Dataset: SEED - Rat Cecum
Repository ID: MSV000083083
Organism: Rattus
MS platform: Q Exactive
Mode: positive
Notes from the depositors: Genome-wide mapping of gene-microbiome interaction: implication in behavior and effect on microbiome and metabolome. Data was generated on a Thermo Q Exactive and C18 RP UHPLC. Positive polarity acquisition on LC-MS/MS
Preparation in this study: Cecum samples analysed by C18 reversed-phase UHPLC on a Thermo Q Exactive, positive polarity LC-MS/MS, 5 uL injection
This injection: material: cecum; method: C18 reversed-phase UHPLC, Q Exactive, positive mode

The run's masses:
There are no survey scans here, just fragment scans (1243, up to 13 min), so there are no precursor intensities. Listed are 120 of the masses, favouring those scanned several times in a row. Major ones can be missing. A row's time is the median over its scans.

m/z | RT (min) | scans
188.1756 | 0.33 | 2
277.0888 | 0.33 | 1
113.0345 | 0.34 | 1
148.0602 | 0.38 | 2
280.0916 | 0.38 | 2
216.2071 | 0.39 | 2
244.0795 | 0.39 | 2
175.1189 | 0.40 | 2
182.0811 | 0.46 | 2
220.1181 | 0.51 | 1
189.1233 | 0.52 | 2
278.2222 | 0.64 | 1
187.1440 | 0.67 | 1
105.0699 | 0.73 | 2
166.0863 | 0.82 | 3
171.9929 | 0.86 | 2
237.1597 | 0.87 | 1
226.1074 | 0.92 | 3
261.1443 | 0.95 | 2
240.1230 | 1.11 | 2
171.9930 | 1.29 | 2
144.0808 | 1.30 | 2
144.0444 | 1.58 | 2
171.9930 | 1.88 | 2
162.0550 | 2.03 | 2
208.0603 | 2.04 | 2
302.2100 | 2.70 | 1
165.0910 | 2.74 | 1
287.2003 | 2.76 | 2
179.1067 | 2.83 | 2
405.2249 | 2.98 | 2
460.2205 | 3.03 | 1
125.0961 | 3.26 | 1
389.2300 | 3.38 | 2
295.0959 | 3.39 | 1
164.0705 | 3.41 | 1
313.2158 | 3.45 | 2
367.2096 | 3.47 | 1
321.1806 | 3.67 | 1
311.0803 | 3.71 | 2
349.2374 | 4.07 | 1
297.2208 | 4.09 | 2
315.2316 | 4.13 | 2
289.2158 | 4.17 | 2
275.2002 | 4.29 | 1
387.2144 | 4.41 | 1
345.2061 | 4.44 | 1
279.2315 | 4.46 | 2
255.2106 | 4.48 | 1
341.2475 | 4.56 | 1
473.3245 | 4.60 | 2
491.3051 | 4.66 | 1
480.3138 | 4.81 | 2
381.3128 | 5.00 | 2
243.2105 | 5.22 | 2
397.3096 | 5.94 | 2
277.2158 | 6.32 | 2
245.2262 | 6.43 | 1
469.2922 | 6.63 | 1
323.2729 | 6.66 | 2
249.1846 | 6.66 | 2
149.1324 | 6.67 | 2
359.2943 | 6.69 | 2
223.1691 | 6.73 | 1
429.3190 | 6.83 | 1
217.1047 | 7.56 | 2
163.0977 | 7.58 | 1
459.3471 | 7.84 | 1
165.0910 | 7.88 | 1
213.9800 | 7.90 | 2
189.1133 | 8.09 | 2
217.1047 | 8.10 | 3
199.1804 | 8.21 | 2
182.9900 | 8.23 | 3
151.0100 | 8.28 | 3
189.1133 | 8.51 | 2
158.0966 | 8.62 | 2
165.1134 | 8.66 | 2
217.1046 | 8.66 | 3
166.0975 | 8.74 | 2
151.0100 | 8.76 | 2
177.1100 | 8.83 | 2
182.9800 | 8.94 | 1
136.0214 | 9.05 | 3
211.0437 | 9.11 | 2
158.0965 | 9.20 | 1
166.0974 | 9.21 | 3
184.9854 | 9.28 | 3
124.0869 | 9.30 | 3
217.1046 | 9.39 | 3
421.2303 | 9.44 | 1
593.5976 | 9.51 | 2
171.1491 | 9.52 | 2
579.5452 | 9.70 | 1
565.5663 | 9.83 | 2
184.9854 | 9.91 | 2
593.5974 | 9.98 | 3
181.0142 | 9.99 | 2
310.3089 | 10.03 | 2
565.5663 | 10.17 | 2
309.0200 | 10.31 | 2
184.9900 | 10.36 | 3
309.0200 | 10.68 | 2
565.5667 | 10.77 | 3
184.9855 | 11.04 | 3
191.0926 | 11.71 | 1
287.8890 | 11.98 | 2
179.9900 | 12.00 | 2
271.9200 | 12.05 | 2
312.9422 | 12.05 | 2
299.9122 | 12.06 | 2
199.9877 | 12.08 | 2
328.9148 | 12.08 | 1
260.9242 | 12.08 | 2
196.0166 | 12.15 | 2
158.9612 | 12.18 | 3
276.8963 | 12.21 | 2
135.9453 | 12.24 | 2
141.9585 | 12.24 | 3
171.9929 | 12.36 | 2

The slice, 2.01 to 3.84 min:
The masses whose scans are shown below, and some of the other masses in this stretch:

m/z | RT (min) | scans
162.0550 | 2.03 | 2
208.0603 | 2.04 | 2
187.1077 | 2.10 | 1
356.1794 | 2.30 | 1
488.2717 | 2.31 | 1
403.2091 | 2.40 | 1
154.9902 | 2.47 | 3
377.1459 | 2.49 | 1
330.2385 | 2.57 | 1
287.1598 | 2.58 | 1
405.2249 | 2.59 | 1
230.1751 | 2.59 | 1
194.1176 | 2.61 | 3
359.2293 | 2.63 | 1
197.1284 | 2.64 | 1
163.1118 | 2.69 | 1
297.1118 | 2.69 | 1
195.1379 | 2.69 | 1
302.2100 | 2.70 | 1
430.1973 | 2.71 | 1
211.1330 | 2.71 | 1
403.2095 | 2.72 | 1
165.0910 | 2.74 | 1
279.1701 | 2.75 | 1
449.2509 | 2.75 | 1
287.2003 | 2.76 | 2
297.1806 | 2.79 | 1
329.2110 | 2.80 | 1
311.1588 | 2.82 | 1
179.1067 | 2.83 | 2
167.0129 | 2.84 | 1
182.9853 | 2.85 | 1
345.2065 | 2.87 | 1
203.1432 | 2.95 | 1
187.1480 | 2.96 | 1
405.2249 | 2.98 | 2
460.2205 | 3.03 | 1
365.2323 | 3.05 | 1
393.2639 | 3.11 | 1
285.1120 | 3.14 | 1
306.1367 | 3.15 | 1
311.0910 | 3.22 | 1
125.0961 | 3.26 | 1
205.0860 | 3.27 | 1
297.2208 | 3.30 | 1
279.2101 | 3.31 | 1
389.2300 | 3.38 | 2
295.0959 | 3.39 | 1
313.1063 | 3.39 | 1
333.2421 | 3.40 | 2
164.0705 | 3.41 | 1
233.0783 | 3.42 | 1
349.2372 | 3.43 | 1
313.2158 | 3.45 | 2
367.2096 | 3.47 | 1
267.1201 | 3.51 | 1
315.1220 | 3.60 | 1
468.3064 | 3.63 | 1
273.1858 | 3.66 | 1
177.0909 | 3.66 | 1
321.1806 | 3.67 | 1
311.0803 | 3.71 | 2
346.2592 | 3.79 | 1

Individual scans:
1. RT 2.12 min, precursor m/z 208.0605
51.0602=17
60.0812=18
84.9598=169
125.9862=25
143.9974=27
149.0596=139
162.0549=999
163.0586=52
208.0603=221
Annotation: C10H10NO4+; most likely C10H9NO4 as [M+H]+. No structure assigned.
Peaks:
- 149.0596 C9H9O2+ (CHNO2 lost)
- 162.0549 C9H8NO2+ (CH2O2 lost)
- 208.0603 C10H10NO4+ precursor

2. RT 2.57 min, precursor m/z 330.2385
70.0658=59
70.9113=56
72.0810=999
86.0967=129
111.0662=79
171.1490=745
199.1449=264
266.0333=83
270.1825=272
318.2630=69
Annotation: C16H32N3O4+; most likely C16H31N3O4 as [M+H]+. No structure assigned.
Possible structures for C16H31N3O4 [M+H]+ (probability):
- Val-Val-Leu, CC(C)CC(NC(=O)C(NC(=O)C(N)C(C)C)C(C)C)C(=O)O 29%
- Val-Val-Ile, CCC(C)C(NC(=O)C(NC(=O)C(N)C(C)C)C(C)C)C(=O)O 18%
- other 53%
Peaks:
- 70.0658 C4H8N+
- 72.0810 C4H10N+
- 86.0967 C5H12N+
- 171.1490 C9H19N2O+
- 199.1449 C10H19N2O2+

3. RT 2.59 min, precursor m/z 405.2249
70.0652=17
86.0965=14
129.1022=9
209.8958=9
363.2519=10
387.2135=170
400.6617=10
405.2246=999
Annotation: Tentative composition C21H34NaO6+. This scan alone may not settle the call.
Possible structures for C21H34O6 [M+Na]+ (probability):
- Stemphyloxin I, CCC(CO)C1C(C)(O)C(=O)C2CC(C)(O)CC(C)C2C1(C)C(=O)C=CO 28%
- Bicycloalternarene B, CC(=CCCC(C)(O)C1CC2=C(CCC(O)C2=O)O1)CCC(O)C(C)(C)O 3%
- Bicycloalternarene A, CC(C)=CCCC(C)(O)C(O)CCC(C)(O)C1CC2=C(CCC(O)C2=O)O1 3%
- other 66%
Peaks:
- 387.2135 C21H32NaO5+ (H2O lost)
- 405.2246 C21H34NaO6+ precursor

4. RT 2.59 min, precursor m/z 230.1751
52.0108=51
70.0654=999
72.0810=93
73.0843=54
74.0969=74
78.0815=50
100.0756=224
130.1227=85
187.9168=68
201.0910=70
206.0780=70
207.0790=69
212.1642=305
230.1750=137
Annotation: Tentative composition C12H24NO3+. This spectrum alone may not be enough to confirm it.
Peaks:
- 70.0654 C4H8N+
- 72.0810 C4H10N+
- 74.0969 C4H12N+
- 100.0756 C5H10NO+
- 130.1227 C7H16NO+
- 212.1642 C12H22NO2+ (H2O lost)
- 230.1750 C12H24NO3+ precursor

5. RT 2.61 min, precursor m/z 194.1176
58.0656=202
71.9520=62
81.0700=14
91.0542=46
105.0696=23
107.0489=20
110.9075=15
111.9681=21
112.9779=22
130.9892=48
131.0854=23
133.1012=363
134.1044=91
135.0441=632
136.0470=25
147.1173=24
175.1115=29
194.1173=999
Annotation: C11H16NO2+; most likely C11H15NO2 as [M+H]+. No structure assigned.
Peaks:
- 58.0656 C3H8N+
- 91.0542 C7H7+
- 133.1012 C10H13+ (CH3NO2 lost)
- 135.0441 C8H7O2+ (C3H9N lost)
- 194.1173 C11H16NO2+ precursor

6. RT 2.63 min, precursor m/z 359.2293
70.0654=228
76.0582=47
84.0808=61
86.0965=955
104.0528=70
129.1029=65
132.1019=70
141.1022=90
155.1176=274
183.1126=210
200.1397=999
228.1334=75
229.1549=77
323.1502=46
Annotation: Tentatively Asn-Leu-Ile, CCC(C)C(NC(=O)C(CC(C)C)NC(=O)C(N)CC(N)=O)C(=O)O or a related isomer (C16H30N4O5, [M+H]+). Likely class: Polypeptides.
Peaks:
- 70.0654 C4H8N+
- 84.0808 C5H10N+
- 86.0965 C5H12N+
- 129.1029 C6H13N2O+
- 132.1019 C6H14NO2+
- 141.1022 C7H13N2O+
- 155.1176 C8H15N2O+
- 183.1126 C9H15N2O2+
- 200.1397 C9H18N3O2+
- 228.1334 C10H18N3O3+
- 229.1549 C11H21N2O3+

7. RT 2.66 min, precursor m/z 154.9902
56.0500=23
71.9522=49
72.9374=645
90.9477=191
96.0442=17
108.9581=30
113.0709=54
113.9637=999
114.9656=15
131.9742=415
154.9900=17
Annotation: Likely inorganic or metal-containing ion.

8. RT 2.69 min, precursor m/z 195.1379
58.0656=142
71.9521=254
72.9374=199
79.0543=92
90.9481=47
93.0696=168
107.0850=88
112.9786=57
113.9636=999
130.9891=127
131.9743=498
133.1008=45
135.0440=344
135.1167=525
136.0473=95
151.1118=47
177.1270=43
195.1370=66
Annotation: C12H19O2+; most likely C12H18O2 as [M+H]+. No structure assigned. Some main peaks are unassigned, so the spectrum may be mixed.

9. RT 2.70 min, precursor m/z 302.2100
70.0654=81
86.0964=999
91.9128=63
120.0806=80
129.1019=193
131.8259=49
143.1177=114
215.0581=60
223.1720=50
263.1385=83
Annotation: Small ions: 120.0806 C8H10N+, 86.0964 C5H12N+, 70.0654 C4H8N+.

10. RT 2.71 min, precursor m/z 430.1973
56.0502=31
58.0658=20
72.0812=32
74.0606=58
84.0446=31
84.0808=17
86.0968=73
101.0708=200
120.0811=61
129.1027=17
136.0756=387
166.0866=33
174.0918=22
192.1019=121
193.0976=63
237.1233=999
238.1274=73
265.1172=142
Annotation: Likely Thr-Tyr-Phe, CC(O)C(N)C(=O)NC(Cc1ccc(O)cc1)C(=O)NC(Cc1ccccc1)C(=O)O or a close isomer (C22H27N3O6, [M+H]+).
Peaks:
- 74.0606 C3H8NO+
- 86.0968 C5H12N+
- 101.0708 C4H9N2O+
- 120.0811 C8H10N+
- 136.0756 C8H10NO+
- 192.1019 C11H14NO2+
- 193.0976 C10H13N2O2+
- 237.1233 C12H17N2O3+
- 265.1172 C13H17N2O4+

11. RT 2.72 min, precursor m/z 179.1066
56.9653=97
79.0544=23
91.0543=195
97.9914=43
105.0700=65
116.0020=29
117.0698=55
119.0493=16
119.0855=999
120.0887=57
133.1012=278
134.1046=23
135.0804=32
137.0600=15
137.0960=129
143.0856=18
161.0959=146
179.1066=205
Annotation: C11H15O2+; most likely C11H14O2 as [M+H]+. No structure assigned.
Peaks:
- 91.0543 C7H7+ (C4H8O2 lost)
- 105.0700 C8H9+ (C3H6O2 lost)
- 117.0698 C9H9+ (C2H6O2 lost)
- 119.0855 C9H11+ (C2H4O2 lost)
- 133.1012 C10H13+ (CH2O2 lost)
- 137.0960 C9H13O+ (C2H2O lost)
- 161.0959 C11H13O+ (H2O lost)
- 179.1066 C11H15O2+ precursor

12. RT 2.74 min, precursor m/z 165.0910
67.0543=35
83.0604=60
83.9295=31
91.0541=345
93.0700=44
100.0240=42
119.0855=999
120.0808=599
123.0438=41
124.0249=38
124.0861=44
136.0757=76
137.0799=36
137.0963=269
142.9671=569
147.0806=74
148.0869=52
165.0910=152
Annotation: Precursor loses CO to 137.0963, CH2O2 to 119.0855. Small ions: 148.0869 C8H10N3+, 137.0963 C9H13O+, 136.0757 C8H10NO+, 120.0808 C8H10N+, 119.0855 C9H11+, 91.0541 C7H7+.

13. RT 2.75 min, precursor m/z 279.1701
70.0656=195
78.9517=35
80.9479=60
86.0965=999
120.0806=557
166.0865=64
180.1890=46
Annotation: Tentatively H-Leu-Phe-OH, CC(C)CC(N)C(=O)NC(Cc1ccccc1)C(=O)O or a related isomer (C15H22N2O3, [M+H]+). Likely class: Carboxylic acids and derivatives.
Peaks:
- 70.0656 C4H8N+
- 86.0965 C5H12N+
- 120.0806 C8H10N+
- 166.0865 C9H12NO2+

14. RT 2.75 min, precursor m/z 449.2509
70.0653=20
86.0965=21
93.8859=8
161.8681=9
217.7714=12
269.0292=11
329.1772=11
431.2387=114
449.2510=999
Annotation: Small ions: 86.0965 C5H12N+, 70.0653 C4H8N+.

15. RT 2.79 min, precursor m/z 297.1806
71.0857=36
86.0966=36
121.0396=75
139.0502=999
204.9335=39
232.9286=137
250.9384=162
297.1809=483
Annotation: C15H25N2O4+; most likely C15H24N2O4 as [M+H]+. No structure assigned. This scan alone may not settle the call.
Possible structures for C15H24N2O4 [M+H]+ (probability):
- CCOC(=O)c1cnn(C)c1COC1CCCC(OC)C1 10%
- other 90%
Peaks:
- 121.0396 C6H5N2O+
- 139.0502 C6H7N2O2+
- 297.1809 C15H25N2O4+ precursor

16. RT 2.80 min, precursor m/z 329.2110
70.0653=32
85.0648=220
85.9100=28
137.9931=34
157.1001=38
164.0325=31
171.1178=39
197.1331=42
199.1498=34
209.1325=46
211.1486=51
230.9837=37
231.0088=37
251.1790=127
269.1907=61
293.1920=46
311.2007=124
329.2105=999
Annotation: Precursor loses H2O to 311.2007, C2H4O2 to 269.1907. Small ions: 85.0648 C5H9O+, 70.0653 C4H8N+.

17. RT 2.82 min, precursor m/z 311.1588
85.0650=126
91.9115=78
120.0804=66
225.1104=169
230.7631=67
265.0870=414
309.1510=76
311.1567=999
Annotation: Small ions: 120.0804 C8H10N+, 85.0650 C5H9O+.

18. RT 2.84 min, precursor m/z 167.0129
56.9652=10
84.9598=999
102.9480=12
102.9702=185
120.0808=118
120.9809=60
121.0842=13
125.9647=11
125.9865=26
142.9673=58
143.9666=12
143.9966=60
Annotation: Reads as calcium adduct ion (CaC5H7N2O2+).

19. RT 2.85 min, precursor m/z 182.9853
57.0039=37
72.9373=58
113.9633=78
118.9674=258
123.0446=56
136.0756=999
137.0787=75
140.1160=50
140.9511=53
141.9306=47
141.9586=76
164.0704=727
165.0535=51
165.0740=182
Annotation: Likely inorganic or metal-containing ion. This scan alone may not settle the call.

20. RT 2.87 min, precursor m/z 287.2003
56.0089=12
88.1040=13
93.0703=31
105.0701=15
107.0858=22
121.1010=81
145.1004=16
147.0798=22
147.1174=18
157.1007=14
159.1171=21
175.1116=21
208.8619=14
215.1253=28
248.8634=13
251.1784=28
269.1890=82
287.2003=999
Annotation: Ion formula C19H27O2+; adduct and structure open. Likely class: Steroids and steroid derivatives.
Possible structures for C19H26O2 [M+H]+ (probability):
- C=C1CC2=CC(=O)CCC2C2CCC3(C)C(O)CCC3C12 11%
- CC12C=CCC1C1CC(=O)C3CC(=O)CCC3(C)C1CC2 11%
- 6-Dehydrotestosterone, CC12CCC(=O)C=C1C=CC1C2CCC2(C)C(O)CCC12 11%
- CC1=C2CCC3C(CC(=O)C4CC(=O)CCC43C)C2CC1 7%
- other 60%
Peaks:
- 93.0703 C7H9+
- 105.0701 C8H9+
- 107.0858 C8H11+
- 121.1010 C9H13+
- 145.1004 C11H13+
- 147.0798 C10H11O+
- 147.1174 C11H15+
- 157.1007 C12H13+
- 159.1171 C12H15+
- 175.1116 C12H15O+
- 251.1784 C19H23+ (2 H2O lost)
- 269.1890 C19H25O+ (H2O lost)
- 287.2003 C19H27O2+ precursor

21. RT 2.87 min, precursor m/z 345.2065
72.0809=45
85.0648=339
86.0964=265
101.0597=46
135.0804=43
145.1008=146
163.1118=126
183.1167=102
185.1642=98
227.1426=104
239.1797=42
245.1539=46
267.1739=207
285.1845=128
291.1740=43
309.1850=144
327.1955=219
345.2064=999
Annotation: Precursor loses H2O to 327.1955, 2 H2O to 309.1850, 3 H2O to 291.1740, C2H4O2 to 285.1845. Small ions: 163.1118 C11H15O+, 145.1008 C11H13+, 135.0804 C9H11O+, 101.0597 C5H9O2+, 86.0964 C5H12N+, 85.0648 C5H9O+, 72.0809 C4H10N+.

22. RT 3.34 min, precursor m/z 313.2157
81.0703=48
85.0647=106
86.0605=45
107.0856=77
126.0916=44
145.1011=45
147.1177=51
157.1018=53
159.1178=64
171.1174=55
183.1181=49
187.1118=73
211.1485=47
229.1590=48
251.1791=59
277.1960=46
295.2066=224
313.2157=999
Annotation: Ion formula C21H29O2+; adduct and structure open. Likely class: Steroids and steroid derivatives.
Peaks:
- 81.0703 C6H9+
- 85.0647 C5H9O+
- 107.0856 C8H11+
- 145.1011 C11H13+
- 147.1177 C11H15+
- 157.1018 C12H13+
- 171.1174 C13H15+
- 187.1118 C13H15O+
- 211.1485 C16H19+
- 229.1590 C16H21O+ (C5H8O lost)
- 251.1791 C19H23+ (C2H6O2 lost)
- 277.1960 C21H25+ (2 H2O lost)
- 295.2066 C21H27O+ (H2O lost)
- 313.2157 C21H29O2+ precursor

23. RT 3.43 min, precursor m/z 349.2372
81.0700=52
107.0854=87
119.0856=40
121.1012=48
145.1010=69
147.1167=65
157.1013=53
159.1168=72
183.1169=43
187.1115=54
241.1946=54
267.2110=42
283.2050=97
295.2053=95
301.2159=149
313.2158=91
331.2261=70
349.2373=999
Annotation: Tentatively Alfadolone, CC12CC(=O)C3C(CCC4CC(O)CCC43C)C1CCC2C(=O)CO (C21H32O4, [M+H]+). Likely class: Steroids and steroid derivatives.
Possible structures for C21H32O4 [M+H]+ (probability):
- Alfadolone, CC12CC(=O)C3C(CCC4CC(O)CCC43C)C1CCC2C(=O)CO 61%
- CC(=O)C1(O)CCC2C3CCC4CC(O)CCC4(C)C3C(=O)CC21C 7%
- CC12CCCCC1CCC1C2C2CC3(C(O)O2)C(C(=O)CO)CCC13 5%
- CC12CCC(O)CC1CCC1C2C(=O)CC2(C)C1CCC(=O)C2(C)O 4%
- other 23%
Peaks:
- 81.0700 C6H9+
- 107.0854 C8H11+
- 119.0856 C9H11+
- 121.1012 C9H13+
- 145.1010 C11H13+
- 147.1167 C11H15+
- 157.1013 C12H13+
- 159.1168 C12H15+
- 183.1169 C14H15+
- 187.1115 C13H15O+
- 241.1946 C18H25+
- 267.2110 C20H27+
- 283.2050 C20H27O+
- 295.2053 C21H27O+ (3 H2O lost)
- 301.2159 C20H29O2+ (CH4O2 lost)
- 313.2158 C21H29O2+ (2 H2O lost)
- 331.2261 C21H31O3+ (H2O lost)
- 349.2373 C21H33O4+ precursor

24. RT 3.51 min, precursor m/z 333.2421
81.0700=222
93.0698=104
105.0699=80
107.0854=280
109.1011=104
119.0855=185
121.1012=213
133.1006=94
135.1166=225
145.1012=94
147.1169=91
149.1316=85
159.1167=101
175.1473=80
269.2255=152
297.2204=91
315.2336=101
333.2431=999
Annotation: C21H33O3+; most likely C21H32O3 as [M+H]+. No structure assigned. Likely class: Steroids and steroid derivatives.
Possible structures for C21H32O3 [M+H]+ (probability):
- CC12CCC3C(CCC4CC(O)CCC43C)C1CC=C2C(=O)CO (in silico) 10%
- Alfaxalone, CC(=O)C1CCC2C3CCC4CC(O)CCC4(C)C3C(=O)CC12C 7%
- CC(=O)C1=CC(O)C2C3CCC4CC(O)CCC4(C)C3CCC12C 6%
- CC(=O)C1CC2C3CCC4CC(O)CCC4(C)C3CCC2(C)C1=O 4%
- CC(=O)C12OC1CC1C3CCC4CC(O)CCC4(C)C3CCC12C 3%
- other 70%
Peaks:
- 81.0700 C6H9+
- 93.0698 C7H9+
- 105.0699 C8H9+
- 107.0854 C8H11+
- 109.1011 C8H13+
- 119.0855 C9H11+
- 121.1012 C9H13+
- 133.1006 C10H13+
- 135.1166 C10H15+
- 145.1012 C11H13+
- 147.1169 C11H15+
- 149.1316 C11H17+
- 159.1167 C12H15+
- 175.1473 C13H19+
- 269.2255 C20H29+ (CH2O2 + H2O lost)
- 297.2204 C21H29O+ (2 H2O lost)
- 333.2431 C21H33O3+ precursor

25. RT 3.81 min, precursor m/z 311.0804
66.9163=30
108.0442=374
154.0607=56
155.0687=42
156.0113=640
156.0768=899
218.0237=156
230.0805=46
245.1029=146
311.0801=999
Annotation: Putatively Sulfadimethoxine (C12H14N4O4S, [M+H]+): COc1cc(NS(=O)(=O)c2ccc(N)cc2)nc(OC)n1. Compound class: Benzenoids > Benzene and substituted derivatives.
Peaks:
- 108.0442 C6H6NO+
- 156.0113 C6H6NO2S+ from *S(=O)(=O)c1ccc(N)cc1
- 156.0768 C6H10N3O2+ from *Nc1cc(OC)nc(OC)n1
- 218.0237 C6H8N3O4S+ from *S(=O)(=O)Nc1cc(OC)nc(OC)n1
- 245.1029 C12H13N4O2+ (H2O2S lost)
- 311.0801 C12H15N4O4S+ precursor

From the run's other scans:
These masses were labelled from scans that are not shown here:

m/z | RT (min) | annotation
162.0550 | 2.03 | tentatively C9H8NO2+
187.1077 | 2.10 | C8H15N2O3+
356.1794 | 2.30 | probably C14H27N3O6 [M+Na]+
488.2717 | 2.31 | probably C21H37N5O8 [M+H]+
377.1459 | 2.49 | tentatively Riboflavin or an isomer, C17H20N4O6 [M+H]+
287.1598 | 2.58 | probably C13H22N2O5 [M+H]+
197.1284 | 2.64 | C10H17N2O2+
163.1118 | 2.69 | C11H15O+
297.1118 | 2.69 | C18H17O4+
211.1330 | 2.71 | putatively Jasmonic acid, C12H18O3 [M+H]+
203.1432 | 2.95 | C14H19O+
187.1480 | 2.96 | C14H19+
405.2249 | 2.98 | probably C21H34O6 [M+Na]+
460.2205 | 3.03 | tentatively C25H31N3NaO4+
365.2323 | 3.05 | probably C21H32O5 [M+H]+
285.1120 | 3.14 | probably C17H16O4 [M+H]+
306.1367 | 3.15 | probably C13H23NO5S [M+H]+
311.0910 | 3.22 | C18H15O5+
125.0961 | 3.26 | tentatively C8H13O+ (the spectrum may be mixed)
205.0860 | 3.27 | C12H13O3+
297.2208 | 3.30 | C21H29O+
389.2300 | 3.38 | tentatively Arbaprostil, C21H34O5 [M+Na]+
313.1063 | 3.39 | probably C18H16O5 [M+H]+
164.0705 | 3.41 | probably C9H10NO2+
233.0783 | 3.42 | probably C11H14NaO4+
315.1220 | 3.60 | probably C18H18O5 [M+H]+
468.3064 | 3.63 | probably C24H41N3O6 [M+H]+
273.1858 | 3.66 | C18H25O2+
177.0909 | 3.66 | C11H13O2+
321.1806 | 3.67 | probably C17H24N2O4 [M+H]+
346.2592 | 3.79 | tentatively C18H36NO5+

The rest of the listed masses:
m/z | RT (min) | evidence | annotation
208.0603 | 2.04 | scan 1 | probably C10H9NO4 [M+H]+
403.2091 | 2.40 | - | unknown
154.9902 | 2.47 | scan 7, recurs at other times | probably an inorganic or metal-containing ion (perhaps background, or a peak's tail)
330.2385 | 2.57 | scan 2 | probably C16H31N3O4 [M+H]+
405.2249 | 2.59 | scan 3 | tentatively C21H34NaO6+
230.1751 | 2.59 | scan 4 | tentatively C12H24NO3+
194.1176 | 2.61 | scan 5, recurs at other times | probably C11H15NO2 [M+H]+ (perhaps background, or a peak's tail)
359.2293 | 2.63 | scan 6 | tentatively Asn-Leu-Ile or an isomer, C16H30N4O5 [M+H]+
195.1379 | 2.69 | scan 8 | probably C12H18O2 [M+H]+ (the spectrum may be mixed)
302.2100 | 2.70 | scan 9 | unknown
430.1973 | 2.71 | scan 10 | likely Thr-Tyr-Phe or an isomer, C22H27N3O6 [M+H]+
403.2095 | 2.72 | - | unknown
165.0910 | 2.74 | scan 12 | unknown
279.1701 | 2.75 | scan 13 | tentatively H-Leu-Phe-OH or an isomer, C15H22N2O3 [M+H]+
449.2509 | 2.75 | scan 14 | unknown
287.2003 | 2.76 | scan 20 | C19H27O2+
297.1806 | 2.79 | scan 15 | probably C15H24N2O4 [M+H]+
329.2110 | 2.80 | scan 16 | unknown
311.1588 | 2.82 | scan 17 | unknown
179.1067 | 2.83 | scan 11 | probably C11H14O2 [M+H]+
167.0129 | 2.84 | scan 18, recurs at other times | probably a calcium adduct ion (perhaps background, or a peak's tail)
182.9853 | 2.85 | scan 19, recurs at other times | probably an inorganic or metal-containing ion (perhaps background, or a peak's tail)
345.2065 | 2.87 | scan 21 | unknown
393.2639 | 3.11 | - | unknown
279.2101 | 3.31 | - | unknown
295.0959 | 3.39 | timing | probably [M+H-H2O]+ of the molecule that gives 313.1063 (C18H16O5)
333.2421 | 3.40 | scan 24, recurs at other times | probably C21H32O3 [M+H]+ (perhaps background, or a peak's tail)
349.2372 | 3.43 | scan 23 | tentatively Alfadolone, C21H32O4 [M+H]+
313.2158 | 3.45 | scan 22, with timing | probably [M+H-2H2O]+ of the molecule that gives 349.2372 (tentatively Alfadolone)
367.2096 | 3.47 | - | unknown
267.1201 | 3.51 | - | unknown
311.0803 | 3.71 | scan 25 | putatively Sulfadimethoxine, C12H14N4O4S [M+H]+, often an added standard

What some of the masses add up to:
- At 3.39 min, 2 masses probably come from one molecule, C18H16O5: 313.1063 [M+H]+ and 295.0959 [M+H-H2O]+.
- At 3.43 min, 2 masses probably come from one molecule, tentatively Alfadolone (C21H32O4): 349.2372 [M+H]+ and 313.2158 [M+H-2H2O]+.